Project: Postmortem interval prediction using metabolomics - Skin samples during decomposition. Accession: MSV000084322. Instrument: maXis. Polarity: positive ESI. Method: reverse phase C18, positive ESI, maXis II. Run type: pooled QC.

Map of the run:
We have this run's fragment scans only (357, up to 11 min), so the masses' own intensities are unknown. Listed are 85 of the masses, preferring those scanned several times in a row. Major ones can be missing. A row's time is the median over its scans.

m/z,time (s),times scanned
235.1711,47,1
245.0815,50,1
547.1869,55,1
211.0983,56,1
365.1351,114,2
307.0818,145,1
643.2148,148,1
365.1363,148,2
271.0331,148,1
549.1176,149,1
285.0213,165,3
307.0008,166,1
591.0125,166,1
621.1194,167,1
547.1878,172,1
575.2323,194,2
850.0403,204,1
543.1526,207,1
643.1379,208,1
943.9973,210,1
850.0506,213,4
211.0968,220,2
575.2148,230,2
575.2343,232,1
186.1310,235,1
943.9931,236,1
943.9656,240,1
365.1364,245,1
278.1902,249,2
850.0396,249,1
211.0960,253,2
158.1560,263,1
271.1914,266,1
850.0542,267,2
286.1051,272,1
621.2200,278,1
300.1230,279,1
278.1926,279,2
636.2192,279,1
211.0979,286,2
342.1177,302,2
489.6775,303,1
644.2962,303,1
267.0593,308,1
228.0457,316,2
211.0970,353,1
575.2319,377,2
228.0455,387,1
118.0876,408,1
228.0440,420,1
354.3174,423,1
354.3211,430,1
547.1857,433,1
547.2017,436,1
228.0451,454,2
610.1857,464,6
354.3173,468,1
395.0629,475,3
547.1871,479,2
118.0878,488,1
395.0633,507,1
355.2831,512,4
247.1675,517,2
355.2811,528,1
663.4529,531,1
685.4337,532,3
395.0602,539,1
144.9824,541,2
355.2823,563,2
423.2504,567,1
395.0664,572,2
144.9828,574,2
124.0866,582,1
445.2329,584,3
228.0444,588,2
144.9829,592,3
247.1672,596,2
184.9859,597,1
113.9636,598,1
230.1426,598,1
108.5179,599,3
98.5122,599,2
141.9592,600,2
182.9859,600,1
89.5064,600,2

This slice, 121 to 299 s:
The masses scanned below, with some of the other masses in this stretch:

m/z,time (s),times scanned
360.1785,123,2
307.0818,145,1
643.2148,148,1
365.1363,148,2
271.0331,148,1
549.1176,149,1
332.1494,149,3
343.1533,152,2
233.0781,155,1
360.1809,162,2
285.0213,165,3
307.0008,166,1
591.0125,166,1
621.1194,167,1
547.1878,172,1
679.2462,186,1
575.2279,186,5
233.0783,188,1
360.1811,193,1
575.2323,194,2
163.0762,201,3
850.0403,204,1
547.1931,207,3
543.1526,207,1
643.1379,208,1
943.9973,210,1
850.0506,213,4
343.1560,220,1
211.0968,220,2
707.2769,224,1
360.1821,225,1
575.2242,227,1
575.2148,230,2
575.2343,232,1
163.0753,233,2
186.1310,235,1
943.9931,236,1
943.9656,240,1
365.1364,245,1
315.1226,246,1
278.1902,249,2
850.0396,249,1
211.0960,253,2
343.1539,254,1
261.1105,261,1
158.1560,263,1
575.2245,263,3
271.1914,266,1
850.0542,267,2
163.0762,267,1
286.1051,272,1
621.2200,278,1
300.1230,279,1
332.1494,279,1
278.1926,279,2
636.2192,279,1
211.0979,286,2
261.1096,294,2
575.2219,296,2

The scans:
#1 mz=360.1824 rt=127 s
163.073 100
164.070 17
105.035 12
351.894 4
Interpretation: Ion formula C20H26NO5+; adduct and structure open. A better scan would help confirm this. Some main peaks are unassigned, so the spectrum may be mixed.

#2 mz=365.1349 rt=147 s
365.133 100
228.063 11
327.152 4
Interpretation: Tentative composition C20H22NaO5+. Another ion of the same compound would help confirm this.

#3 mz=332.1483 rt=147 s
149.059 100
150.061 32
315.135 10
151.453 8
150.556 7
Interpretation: Tentative composition C18H22NO5+.
Chance of each structure for C18H18O5 [M+NH4]+:
- 30% Diethylene glycol dibenzoate, O=C(OCCOCCOC(=O)c1ccccc1)c1ccccc1
- 70% none of these
Annotated peaks:
- 149.059 C9H9O2+ (C9H13NO3 lost)

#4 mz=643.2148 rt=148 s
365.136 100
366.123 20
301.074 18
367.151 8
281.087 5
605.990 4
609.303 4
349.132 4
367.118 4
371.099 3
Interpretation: Formula candidates: C36H35O11+ 0.17. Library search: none.

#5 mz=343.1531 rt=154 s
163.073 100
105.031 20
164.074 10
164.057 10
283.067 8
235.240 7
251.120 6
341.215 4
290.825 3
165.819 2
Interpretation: Ion formula C20H23O5+; adduct and structure open. A better scan would help confirm this. Some main peaks are unassigned, so the spectrum may be mixed.

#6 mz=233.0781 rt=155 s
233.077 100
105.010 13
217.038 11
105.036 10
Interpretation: Tentative composition C11H14NaO4+. Another ion of the same compound would help confirm this.

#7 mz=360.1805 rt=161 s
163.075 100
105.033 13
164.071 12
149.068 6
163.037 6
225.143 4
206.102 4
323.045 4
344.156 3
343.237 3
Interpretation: Tentatively Di(propylene glycol) dibenzoate, CC(COCC(C)OC(=O)c1ccccc1)OC(=O)c1ccccc1 (C20H22O5, [M+NH4]+).
Chance of each structure for C20H22O5 [M+NH4]+:
- 59% Di(propylene glycol) dibenzoate, CC(COCC(C)OC(=O)c1ccccc1)OC(=O)c1ccccc1
- 12% 2-(2-benzoyloxypropoxy)propyl benzoate, CC(COC(=O)c1ccccc1)OCC(C)OC(=O)c1ccccc1
- 6% 2-(1-benzoyloxypropan-2-yloxy)propyl benzoate, CC(COC(=O)c1ccccc1)OC(C)COC(=O)c1ccccc1
- 4% 3-(3-benzoyloxypropoxy)propyl benzoate, O=C(OCCCOCCCOC(=O)c1ccccc1)c1ccccc1
- 19% none of these
Annotated peaks:
- 164.071 C9H10NO2+ (C11H16O3 lost)
- 163.075 C10H11O2+ (C10H15NO3 lost)
- 163.037 C9H7O3+ (C11H19NO2 lost)
- 105.033 C7H5O+

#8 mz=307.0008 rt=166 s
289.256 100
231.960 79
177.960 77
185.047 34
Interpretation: Ion formula C10H9ClN4NaO2S+; adduct and structure open. Likely class: Benzene and substituted derivatives. Another ion of the same compound would help confirm this.
Annotated peaks:
- 231.960 C9H4ClNNaOS+ (CH5N3O lost)

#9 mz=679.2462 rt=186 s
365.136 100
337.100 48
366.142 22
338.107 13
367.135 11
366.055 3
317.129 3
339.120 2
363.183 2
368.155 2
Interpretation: Formula candidates: C29H43O18+ 0.18. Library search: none.

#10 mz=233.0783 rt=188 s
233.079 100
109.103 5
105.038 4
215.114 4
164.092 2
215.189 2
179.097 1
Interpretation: Tentative composition C11H14NaO4+. Another ion of the same compound would help confirm this.

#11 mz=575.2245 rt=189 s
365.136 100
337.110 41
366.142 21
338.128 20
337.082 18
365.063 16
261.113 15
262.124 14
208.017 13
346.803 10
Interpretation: Likely formula C31H36O9 ([M+Na]+, ion C31H36NaO9+). A better scan would help confirm this.
Annotated peaks:
- 337.110 C20H17O5+
- 337.082 C21H14NaO3+

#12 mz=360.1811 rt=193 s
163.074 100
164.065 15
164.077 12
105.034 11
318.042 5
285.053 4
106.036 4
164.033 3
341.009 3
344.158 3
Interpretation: [M+NH4]+ of C20H22O5; a weak lead is Di(propylene glycol) dibenzoate, CC(COCC(C)OC(=O)c1ccccc1)OC(=O)c1ccccc1 or something close to it. A better scan would help confirm this.
Chance of each structure for C20H22O5 [M+NH4]+:
- 26% Di(propylene glycol) dibenzoate, CC(COCC(C)OC(=O)c1ccccc1)OC(=O)c1ccccc1
- 9% 2-(2-benzoyloxypropoxy)propyl benzoate, CC(COC(=O)c1ccccc1)OCC(C)OC(=O)c1ccccc1
- 8% 2-(1-benzoyloxypropan-2-yloxy)propyl benzoate, CC(COC(=O)c1ccccc1)OC(C)COC(=O)c1ccccc1
- 6% 3-(3-benzoyloxypropoxy)propyl benzoate, O=C(OCCCOCCCOC(=O)c1ccccc1)c1ccccc1
- 51% none of these
Annotated peaks:
- 163.074 C10H11O2+ (C10H15NO3 lost)
- 105.034 C7H5O+

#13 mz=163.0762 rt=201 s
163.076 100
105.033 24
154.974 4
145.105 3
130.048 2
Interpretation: Tentative composition C10H11O2+.
Chance of each structure for C10H10O2 [M+H]+:
- 26% Allyl benzoate, C=CCOC(=O)c1ccccc1
- 74% none of these
Annotated peaks:
- 163.076 C10H11O2+ (precursor)
- 105.033 C7H5O+ (C3H6O lost)

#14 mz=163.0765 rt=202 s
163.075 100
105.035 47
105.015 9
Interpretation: Likely formula C10H10O2 ([M+H]+, ion C10H11O2+). A better scan would help confirm this.
Chance of each structure for C10H10O2 [M+H]+:
- 39% Benzoylacetone, CC(=O)CC(=O)c1ccccc1
- 13% Allyl benzoate, C=CCOC(=O)c1ccccc1
- 48% none of these
Annotated peaks:
- 163.075 C10H11O2+ (precursor)
- 105.035 C7H5O+ (C3H6O lost)

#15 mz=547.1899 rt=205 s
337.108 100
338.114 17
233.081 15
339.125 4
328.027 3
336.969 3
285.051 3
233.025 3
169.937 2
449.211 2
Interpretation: Formula candidates: C26H31N2O11+ 0.10. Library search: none.

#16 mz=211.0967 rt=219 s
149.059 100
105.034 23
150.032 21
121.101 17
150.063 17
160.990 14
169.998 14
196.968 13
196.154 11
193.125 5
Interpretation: [M+H]+ of C11H14O4, probably 2-(2-Hydroxyethoxy)ethyl benzoate, O=C(OCCOCCO)c1ccccc1.
Chance of each structure for C11H14O4 [M+H]+:
- 76% 2-(2-Hydroxyethoxy)ethyl benzoate, O=C(OCCOCCO)c1ccccc1
- 24% none of these
Annotated peaks:
- 149.059 C9H9O2+ (C2H6O2 lost)
- 121.101 C9H13+ (C2H2O4 lost)
- 105.034 C7H5O+ benzoyl

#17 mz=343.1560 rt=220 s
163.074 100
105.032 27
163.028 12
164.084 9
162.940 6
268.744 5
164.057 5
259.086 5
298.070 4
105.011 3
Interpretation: Tentatively Di(propylene glycol) dibenzoate, CC(COCC(C)OC(=O)c1ccccc1)OC(=O)c1ccccc1 (C20H22O5, [M+H]+). A better scan would help confirm this.
Chance of each structure for C20H22O5 [M+H]+:
- 50% Di(propylene glycol) dibenzoate, CC(COCC(C)OC(=O)c1ccccc1)OC(=O)c1ccccc1
- 4% 2-(2-benzoyloxypropoxy)propyl benzoate, CC(COC(=O)c1ccccc1)OCC(C)OC(=O)c1ccccc1
- 46% none of these
Annotated peaks:
- 163.074 C10H11O2+ (C10H12O3 lost)
- 105.032 C7H5O+

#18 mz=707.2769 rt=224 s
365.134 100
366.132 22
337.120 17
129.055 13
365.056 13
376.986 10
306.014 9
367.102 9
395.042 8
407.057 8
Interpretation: Tentatively Di(propylene glycol) dibenzoate, CC(COCC(C)OC(=O)c1ccccc1)OC(=O)c1ccccc1 (C20H22O5, [2M+Na]+). Another ion of the same compound would help confirm this.
Annotated peaks:
- 129.055 C6H9O3+

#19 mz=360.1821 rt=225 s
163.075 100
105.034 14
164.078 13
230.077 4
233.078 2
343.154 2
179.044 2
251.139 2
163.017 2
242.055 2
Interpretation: Tentatively Di(propylene glycol) dibenzoate, CC(COCC(C)OC(=O)c1ccccc1)OC(=O)c1ccccc1 (C20H22O5, [M+NH4]+).
Chance of each structure for C20H22O5 [M+NH4]+:
- 62% Di(propylene glycol) dibenzoate, CC(COCC(C)OC(=O)c1ccccc1)OC(=O)c1ccccc1
- 14% 2-(2-benzoyloxypropoxy)propyl benzoate, CC(COC(=O)c1ccccc1)OCC(C)OC(=O)c1ccccc1
- 6% 2-(1-benzoyloxypropan-2-yloxy)propyl benzoate, CC(COC(=O)c1ccccc1)OC(C)COC(=O)c1ccccc1
- 4% 3-(3-benzoyloxypropoxy)propyl benzoate, O=C(OCCCOCCCOC(=O)c1ccccc1)c1ccccc1
- 14% none of these
Annotated peaks:
- 163.075 C10H11O2+ (C10H15NO3 lost)
- 105.034 C7H5O+

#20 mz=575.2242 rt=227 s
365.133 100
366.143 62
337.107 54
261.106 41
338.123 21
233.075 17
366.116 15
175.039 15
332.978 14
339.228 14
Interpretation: Likely formula C31H36O9 ([M+Na]+, ion C31H36NaO9+). A better scan would help confirm this.
Annotated peaks:
- 365.133 C20H22NaO5+
- 175.039 C10H7O3+

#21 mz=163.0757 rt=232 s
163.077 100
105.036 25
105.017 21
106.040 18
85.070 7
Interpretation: Likely formula C10H10O2 ([M+H]+, ion C10H11O2+).

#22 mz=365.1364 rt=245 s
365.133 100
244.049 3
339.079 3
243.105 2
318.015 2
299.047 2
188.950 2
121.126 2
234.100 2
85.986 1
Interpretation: Tentative composition C20H22NaO5+. Another ion of the same compound would help confirm this.

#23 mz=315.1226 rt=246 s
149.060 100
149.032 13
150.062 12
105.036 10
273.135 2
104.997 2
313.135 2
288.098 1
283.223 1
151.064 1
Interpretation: [M+H]+ of C18H18O5, probably Diethylene glycol dibenzoate, O=C(OCCOCCOC(=O)c1ccccc1)c1ccccc1. A better scan would help confirm this.
Chance of each structure for C18H18O5 [M+H]+:
- 86% Diethylene glycol dibenzoate, O=C(OCCOCCOC(=O)c1ccccc1)c1ccccc1
- 14% none of these
Annotated peaks:
- 149.060 C9H9O2+ (C9H10O3 lost)

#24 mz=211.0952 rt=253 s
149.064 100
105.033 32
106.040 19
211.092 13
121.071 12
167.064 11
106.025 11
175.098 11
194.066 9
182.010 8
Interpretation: Ion formula C11H15O4+; adduct and structure open. A better scan would help confirm this. Some main peaks are unassigned, so the spectrum may be mixed.

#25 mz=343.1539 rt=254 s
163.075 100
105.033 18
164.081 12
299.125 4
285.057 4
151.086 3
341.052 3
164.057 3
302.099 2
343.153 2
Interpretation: Tentatively Di(propylene glycol) dibenzoate, CC(COCC(C)OC(=O)c1ccccc1)OC(=O)c1ccccc1 (C20H22O5, [M+H]+). A better scan would help confirm this.
Chance of each structure for C20H22O5 [M+H]+:
- 65% Di(propylene glycol) dibenzoate, CC(COCC(C)OC(=O)c1ccccc1)OC(=O)c1ccccc1
- 7% 2-(2-benzoyloxypropoxy)propyl benzoate, CC(COC(=O)c1ccccc1)OCC(C)OC(=O)c1ccccc1
- 28% none of these
Annotated peaks:
- 343.153 C20H23O5+ (precursor)
- 163.075 C10H11O2+ (C10H12O3 lost)
- 105.033 C7H5O+

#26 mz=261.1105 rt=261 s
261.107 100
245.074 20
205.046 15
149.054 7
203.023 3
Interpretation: Tentative composition C13H18NaO4+. A better scan would help confirm this.

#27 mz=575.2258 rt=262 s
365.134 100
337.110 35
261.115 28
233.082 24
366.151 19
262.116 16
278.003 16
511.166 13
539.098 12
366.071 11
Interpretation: Likely formula C31H36O9 ([M+Na]+, ion C31H36NaO9+). A better scan would help confirm this.
Annotated peaks:
- 365.134 C20H22NaO5+
- 337.110 C20H17O5+
- 261.115 C15H17O4+
- 233.082 C13H13O4+

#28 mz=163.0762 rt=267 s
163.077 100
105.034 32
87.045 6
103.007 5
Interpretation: Tentative composition C10H11O2+.
Chance of each structure for C10H10O2 [M+H]+:
- 26% Allyl benzoate, C=CCOC(=O)c1ccccc1
- 3% Benzoylacetone, CC(=O)CC(=O)c1ccccc1
- 71% none of these
Annotated peaks:
- 163.077 C10H11O2+ (precursor)
- 105.034 C7H5O+ (C3H6O lost)
- 87.045 C4H7O2+ (C6H4 lost)

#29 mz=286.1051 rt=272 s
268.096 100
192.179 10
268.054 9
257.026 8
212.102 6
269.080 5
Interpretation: Likely formula C16H15NO4 ([M+H]+, ion C16H16NO4+).
Chance of each structure for C16H15NO4 [M+H]+:
- 50% Coumarin 343, O=C(O)c1cc2cc3c4c(c2oc1=O)CCCN4CCC3
- 50% none of these
Annotated peaks:
- 269.080 C16H13O4+ (NH3 lost)
- 268.096 C16H14NO3+ (H2O lost)

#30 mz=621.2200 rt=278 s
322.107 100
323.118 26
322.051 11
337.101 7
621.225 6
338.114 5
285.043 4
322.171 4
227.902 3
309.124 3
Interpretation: Likely formula C17H17NO4 ([2M+Na]+, ion C34H34N2NaO8+). Another ion of the same compound would help confirm this.
Annotated peaks:
- 621.225 C34H34N2NaO8+ (precursor)
- 338.114 C21H17NNaO2+

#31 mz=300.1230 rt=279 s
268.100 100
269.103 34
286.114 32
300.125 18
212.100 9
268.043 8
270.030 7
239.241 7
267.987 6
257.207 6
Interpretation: Comes out with scan 30, and the two masses fit one molecule, C17H17NO4, as [2M+Na]+ there and [M+H]+ here. So this ion is probably C17H18NO4+.

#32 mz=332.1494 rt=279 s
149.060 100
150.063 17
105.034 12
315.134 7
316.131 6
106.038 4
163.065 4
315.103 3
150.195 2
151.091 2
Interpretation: Ion formula C18H22NO5+; adduct and structure open. A better scan would help confirm this.
Annotated peaks:
- 149.060 C9H9O2+ (C9H13NO3 lost)
- 105.034 C7H5O+

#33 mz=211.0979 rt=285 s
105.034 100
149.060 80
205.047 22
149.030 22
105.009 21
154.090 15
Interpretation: [M+H]+ of C11H14O4, probably 2-(2-Hydroxyethoxy)ethyl benzoate, O=C(OCCOCCO)c1ccccc1.
Chance of each structure for C11H14O4 [M+H]+:
- 80% 2-(2-Hydroxyethoxy)ethyl benzoate, O=C(OCCOCCO)c1ccccc1
- 20% none of these
Annotated peaks:
- 149.060 C9H9O2+ (C2H6O2 lost)
- 105.034 C7H5O+ benzoyl

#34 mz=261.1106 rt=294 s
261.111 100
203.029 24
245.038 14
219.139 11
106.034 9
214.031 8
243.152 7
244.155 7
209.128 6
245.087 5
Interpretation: Tentative composition C13H18NaO4+. Another ion of the same compound would help confirm this.

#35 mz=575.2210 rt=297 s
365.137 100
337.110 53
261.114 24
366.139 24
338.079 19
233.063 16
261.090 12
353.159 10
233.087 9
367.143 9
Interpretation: Likely formula C31H36O9 ([M+Na]+, ion C31H36NaO9+). A better scan would help confirm this.
Annotated peaks:
- 337.110 C20H17O5+
- 261.114 C15H17O4+

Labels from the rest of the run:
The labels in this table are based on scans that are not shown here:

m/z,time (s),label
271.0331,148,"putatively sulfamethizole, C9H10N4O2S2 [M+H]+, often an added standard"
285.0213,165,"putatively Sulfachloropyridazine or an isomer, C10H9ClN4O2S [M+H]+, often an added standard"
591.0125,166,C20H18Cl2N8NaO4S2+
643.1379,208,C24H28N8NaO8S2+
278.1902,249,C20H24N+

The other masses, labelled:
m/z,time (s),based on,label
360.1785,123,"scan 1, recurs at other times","probably C20H26NO5+ (the spectrum may be mixed) (perhaps background, or a peak's tail)"
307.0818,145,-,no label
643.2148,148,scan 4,no label
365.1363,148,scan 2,tentatively C20H22NaO5+
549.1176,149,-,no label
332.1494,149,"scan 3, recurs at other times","tentatively C18H22NO5+ (perhaps background, or a peak's tail)"
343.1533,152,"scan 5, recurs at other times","probably C20H23O5+ (the spectrum may be mixed) (perhaps background, or a peak's tail)"
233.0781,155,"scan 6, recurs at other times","tentatively C11H14NaO4+ (perhaps background, or a peak's tail)"
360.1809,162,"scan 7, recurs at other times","tentatively Di(propylene glycol) dibenzoate, C20H22O5 [M+NH4]+, usually a lab contaminant (perhaps background, or a peak's tail)"
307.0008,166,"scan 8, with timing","probably [M+Na]+ of the molecule that gives 285.0213 (putatively Sulfachloropyridazine or an isomer), often an added standard"
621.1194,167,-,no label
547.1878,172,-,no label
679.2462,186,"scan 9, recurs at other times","no label (perhaps background, or a peak's tail)"
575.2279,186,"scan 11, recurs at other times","probably C31H36O9 [M+Na]+ (perhaps background, or a peak's tail)"
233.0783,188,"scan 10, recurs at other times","tentatively C11H14NaO4+ (perhaps background, or a peak's tail)"
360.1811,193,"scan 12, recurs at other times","tentatively Di(propylene glycol) dibenzoate or an isomer, C20H22O5 [M+NH4]+, usually a lab contaminant (perhaps background, or a peak's tail)"
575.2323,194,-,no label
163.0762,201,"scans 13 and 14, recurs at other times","probably C10H10O2 [M+H]+ (perhaps background, or a peak's tail)"
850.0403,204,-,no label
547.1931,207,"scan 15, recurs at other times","no label (perhaps background, or a peak's tail)"
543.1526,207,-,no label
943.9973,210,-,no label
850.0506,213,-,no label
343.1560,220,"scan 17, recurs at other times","tentatively Di(propylene glycol) dibenzoate, C20H22O5 [M+H]+, usually a lab contaminant (perhaps background, or a peak's tail)"
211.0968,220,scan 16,"likely 2-(2-Hydroxyethoxy)ethyl benzoate, C11H14O4 [M+H]+, usually a lab contaminant"
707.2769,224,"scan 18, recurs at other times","tentatively Di(propylene glycol) dibenzoate, C20H22O5 [2M+Na]+, usually a lab contaminant (perhaps background, or a peak's tail)"
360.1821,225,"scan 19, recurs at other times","tentatively Di(propylene glycol) dibenzoate, C20H22O5 [M+NH4]+, usually a lab contaminant (perhaps background, or a peak's tail)"
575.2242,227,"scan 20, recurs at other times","probably C31H36O9 [M+Na]+ (perhaps background, or a peak's tail)"
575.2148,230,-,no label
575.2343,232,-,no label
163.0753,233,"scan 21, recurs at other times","probably C10H10O2 [M+H]+ (perhaps background, or a peak's tail)"
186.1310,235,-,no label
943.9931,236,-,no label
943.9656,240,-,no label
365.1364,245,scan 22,tentatively C20H22NaO5+
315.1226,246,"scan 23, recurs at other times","likely Diethylene glycol dibenzoate, C18H18O5 [M+H]+, usually a lab contaminant (perhaps background, or a peak's tail)"
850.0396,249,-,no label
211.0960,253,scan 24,probably C11H15O4+ (the spectrum may be mixed)
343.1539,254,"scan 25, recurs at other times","tentatively Di(propylene glycol) dibenzoate, C20H22O5 [M+H]+, usually a lab contaminant (perhaps background, or a peak's tail)"
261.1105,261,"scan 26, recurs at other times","tentatively C13H18NaO4+ (perhaps background, or a peak's tail)"
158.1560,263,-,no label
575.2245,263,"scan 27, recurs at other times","probably C31H36O9 [M+Na]+ (perhaps background, or a peak's tail)"
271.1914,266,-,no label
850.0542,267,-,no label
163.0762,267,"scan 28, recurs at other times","tentatively C10H11O2+ (perhaps background, or a peak's tail)"
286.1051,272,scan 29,probably C16H15NO4 [M+H]+
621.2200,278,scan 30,probably C17H17NO4 [2M+Na]+
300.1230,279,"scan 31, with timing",probably [M+H]+ of the molecule that gives 621.2200 (C17H17NO4)
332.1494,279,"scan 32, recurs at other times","probably C18H22NO5+ (perhaps background, or a peak's tail)"
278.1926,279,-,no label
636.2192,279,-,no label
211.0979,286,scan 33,"likely 2-(2-Hydroxyethoxy)ethyl benzoate, C11H14O4 [M+H]+, usually a lab contaminant"
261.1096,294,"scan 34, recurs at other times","tentatively C13H18NaO4+ (perhaps background, or a peak's tail)"
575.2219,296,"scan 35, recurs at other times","probably C31H36O9 [M+Na]+ (perhaps background, or a peak's tail)"

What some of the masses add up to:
- At 165 s, 2 masses probably come from one molecule, putatively Sulfachloropyridazine or an isomer (C10H9ClN4O2S), often an added standard: 285.0213 [M+H]+ and 307.0008 [M+Na]+.
- At 278 s, 2 masses probably come from one molecule, C17H17NO4: 621.2200 [2M+Na]+ and 300.1230 [M+H]+.